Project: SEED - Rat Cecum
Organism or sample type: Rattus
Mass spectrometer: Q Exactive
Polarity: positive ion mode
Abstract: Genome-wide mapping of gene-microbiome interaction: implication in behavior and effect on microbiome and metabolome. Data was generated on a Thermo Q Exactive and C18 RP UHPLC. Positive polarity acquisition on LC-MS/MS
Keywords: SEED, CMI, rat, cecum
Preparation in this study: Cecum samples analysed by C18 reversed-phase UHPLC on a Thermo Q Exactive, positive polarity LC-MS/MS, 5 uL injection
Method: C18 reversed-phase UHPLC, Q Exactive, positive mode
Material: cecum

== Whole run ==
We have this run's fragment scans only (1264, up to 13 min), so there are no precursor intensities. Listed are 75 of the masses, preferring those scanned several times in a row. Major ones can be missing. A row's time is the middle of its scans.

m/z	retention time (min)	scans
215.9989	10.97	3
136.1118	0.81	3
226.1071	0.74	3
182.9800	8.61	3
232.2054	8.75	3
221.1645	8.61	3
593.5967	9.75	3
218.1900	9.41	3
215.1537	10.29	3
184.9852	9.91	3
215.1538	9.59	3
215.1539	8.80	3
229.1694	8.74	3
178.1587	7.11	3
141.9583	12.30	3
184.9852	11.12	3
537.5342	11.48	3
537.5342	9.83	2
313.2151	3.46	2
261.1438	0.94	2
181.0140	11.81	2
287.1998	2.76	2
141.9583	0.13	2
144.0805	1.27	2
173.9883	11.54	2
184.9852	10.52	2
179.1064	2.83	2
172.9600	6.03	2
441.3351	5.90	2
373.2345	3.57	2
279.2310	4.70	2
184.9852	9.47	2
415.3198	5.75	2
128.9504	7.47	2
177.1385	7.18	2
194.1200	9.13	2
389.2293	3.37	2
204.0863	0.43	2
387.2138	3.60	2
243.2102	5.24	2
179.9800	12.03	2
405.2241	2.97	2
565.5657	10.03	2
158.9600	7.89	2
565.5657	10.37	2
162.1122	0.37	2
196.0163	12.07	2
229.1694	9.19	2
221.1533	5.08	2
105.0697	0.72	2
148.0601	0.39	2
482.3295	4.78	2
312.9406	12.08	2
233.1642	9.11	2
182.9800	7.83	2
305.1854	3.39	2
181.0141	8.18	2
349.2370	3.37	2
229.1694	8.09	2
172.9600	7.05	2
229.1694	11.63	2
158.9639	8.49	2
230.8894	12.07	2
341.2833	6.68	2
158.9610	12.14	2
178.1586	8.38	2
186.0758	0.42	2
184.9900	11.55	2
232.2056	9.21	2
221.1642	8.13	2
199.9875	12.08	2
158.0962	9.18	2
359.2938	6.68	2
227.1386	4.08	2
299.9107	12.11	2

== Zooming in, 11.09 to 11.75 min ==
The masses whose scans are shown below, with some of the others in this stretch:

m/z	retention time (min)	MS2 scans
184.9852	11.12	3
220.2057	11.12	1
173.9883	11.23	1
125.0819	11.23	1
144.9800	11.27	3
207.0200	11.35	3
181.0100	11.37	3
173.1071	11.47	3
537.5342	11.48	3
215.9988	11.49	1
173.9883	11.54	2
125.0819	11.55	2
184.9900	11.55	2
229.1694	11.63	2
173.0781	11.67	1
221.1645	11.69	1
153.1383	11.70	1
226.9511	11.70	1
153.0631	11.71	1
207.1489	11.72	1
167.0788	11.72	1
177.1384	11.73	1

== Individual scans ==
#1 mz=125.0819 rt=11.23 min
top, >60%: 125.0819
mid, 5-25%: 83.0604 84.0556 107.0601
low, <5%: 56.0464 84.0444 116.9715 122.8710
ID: Best ion formula, uncertain: C5H9N4+.
Peaks: 83.0604: C4H7N2+; 84.0556: C3H6N3+; 125.0819: C5H9N4+ (precursor)

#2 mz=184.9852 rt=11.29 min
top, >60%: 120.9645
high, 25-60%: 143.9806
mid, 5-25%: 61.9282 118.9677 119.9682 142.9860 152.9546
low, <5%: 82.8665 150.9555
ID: Reads as inorganic or metal-containing ion.

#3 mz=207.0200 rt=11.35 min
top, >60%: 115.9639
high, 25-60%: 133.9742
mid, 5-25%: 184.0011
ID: Reads as inorganic or metal-containing ion. This scan alone may not settle the call.

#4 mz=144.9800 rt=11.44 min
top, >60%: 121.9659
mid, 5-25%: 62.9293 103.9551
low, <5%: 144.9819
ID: Reads as inorganic or metal-containing ion. This scan alone may not settle the call.

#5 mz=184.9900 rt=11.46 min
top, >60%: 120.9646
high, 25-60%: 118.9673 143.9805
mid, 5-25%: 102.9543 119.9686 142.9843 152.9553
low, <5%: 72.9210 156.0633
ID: Reads as inorganic or metal-containing ion.

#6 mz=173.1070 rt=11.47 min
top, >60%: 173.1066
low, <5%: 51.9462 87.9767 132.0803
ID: Best ion formula, uncertain: C11H13N2+.

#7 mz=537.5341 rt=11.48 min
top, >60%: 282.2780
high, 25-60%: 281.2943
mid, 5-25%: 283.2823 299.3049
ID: Tentatively N-[2-(hexadecanoylamino)ethyl]hexadecanamide, CCCCCCCCCCCCCCCC(=O)NCCNC(=O)CCCCCCCCCCCCCCC or a related isomer (C34H68N2O2, [M+H]+). Likely class: Fatty Acyls.
Peaks: 281.2943: C18H37N2+; 282.2780: C18H36NO+; 299.3049: C18H39N2O+

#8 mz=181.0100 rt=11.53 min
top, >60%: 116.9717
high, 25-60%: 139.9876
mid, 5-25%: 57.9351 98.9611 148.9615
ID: Reads as inorganic or metal-containing ion.

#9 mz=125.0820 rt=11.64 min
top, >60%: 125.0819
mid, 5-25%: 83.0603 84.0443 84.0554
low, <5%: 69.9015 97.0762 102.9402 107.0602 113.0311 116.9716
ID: Best ion formula, uncertain: C5H9N4+.
Peaks: 83.0603: C4H7N2+; 84.0554: C3H6N3+; 125.0819: C5H9N4+ (precursor)

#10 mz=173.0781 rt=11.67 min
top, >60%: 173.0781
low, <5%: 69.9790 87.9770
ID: Reads as inorganic or metal-containing ion. This scan alone may not settle the call.

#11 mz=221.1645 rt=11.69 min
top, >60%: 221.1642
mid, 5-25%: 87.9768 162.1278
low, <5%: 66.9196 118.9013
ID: Ion formula C13H21N2O+; adduct and structure open. This scan alone may not settle the call.

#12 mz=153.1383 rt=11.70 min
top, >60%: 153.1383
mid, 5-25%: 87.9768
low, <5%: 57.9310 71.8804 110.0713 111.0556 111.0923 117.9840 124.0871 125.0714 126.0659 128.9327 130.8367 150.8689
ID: Best ion formula, uncertain: C9H17N2+. This scan alone may not settle the call.

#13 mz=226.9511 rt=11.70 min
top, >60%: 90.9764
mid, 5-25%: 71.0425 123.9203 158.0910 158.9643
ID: Reads as salt cluster ion.

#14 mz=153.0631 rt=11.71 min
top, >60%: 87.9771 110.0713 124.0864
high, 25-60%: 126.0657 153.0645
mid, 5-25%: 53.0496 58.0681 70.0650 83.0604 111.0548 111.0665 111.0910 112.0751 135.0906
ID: Small ions: 111.0665 C4H7N4+, 111.0548 C5H7N2O+, 83.0604 C4H7N2+, 70.0650 C4H8N+. No confident formula. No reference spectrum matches.

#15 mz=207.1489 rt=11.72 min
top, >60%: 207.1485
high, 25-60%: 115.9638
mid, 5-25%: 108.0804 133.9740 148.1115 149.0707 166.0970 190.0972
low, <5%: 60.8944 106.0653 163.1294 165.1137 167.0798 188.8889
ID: Best ion formula, uncertain: C12H19N2O+. This scan alone may not settle the call.

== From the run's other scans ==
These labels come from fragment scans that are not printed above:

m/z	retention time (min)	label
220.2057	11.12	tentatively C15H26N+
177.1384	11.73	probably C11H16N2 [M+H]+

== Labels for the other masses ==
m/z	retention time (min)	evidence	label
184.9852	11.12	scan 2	probably an inorganic or metal-containing ion
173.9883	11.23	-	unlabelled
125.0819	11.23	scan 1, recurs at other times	tentatively C5H9N4+ (perhaps background, or a peak's tail)
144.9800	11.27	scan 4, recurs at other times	probably an inorganic or metal-containing ion (perhaps background, or a peak's tail)
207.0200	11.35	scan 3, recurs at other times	probably an inorganic or metal-containing ion (perhaps background, or a peak's tail)
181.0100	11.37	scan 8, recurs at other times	probably an inorganic or metal-containing ion (perhaps background, or a peak's tail)
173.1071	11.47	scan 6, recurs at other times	tentatively C11H13N2+ (perhaps background, or a peak's tail)
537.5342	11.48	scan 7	tentatively N-[2-(hexadecanoylamino)ethyl]hexadecanamide or an isomer, C34H68N2O2 [M+H]+, usually a lab contaminant
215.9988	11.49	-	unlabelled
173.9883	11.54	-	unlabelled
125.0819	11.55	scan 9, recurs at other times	tentatively C5H9N4+ (perhaps background, or a peak's tail)
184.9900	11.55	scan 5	probably an inorganic or metal-containing ion
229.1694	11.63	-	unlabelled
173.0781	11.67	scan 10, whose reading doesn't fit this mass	unlabelled
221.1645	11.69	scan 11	probably C13H21N2O+
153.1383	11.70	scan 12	tentatively C9H17N2+
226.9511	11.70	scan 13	probably a salt cluster ion
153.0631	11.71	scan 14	unlabelled
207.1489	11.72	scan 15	tentatively C12H19N2O+
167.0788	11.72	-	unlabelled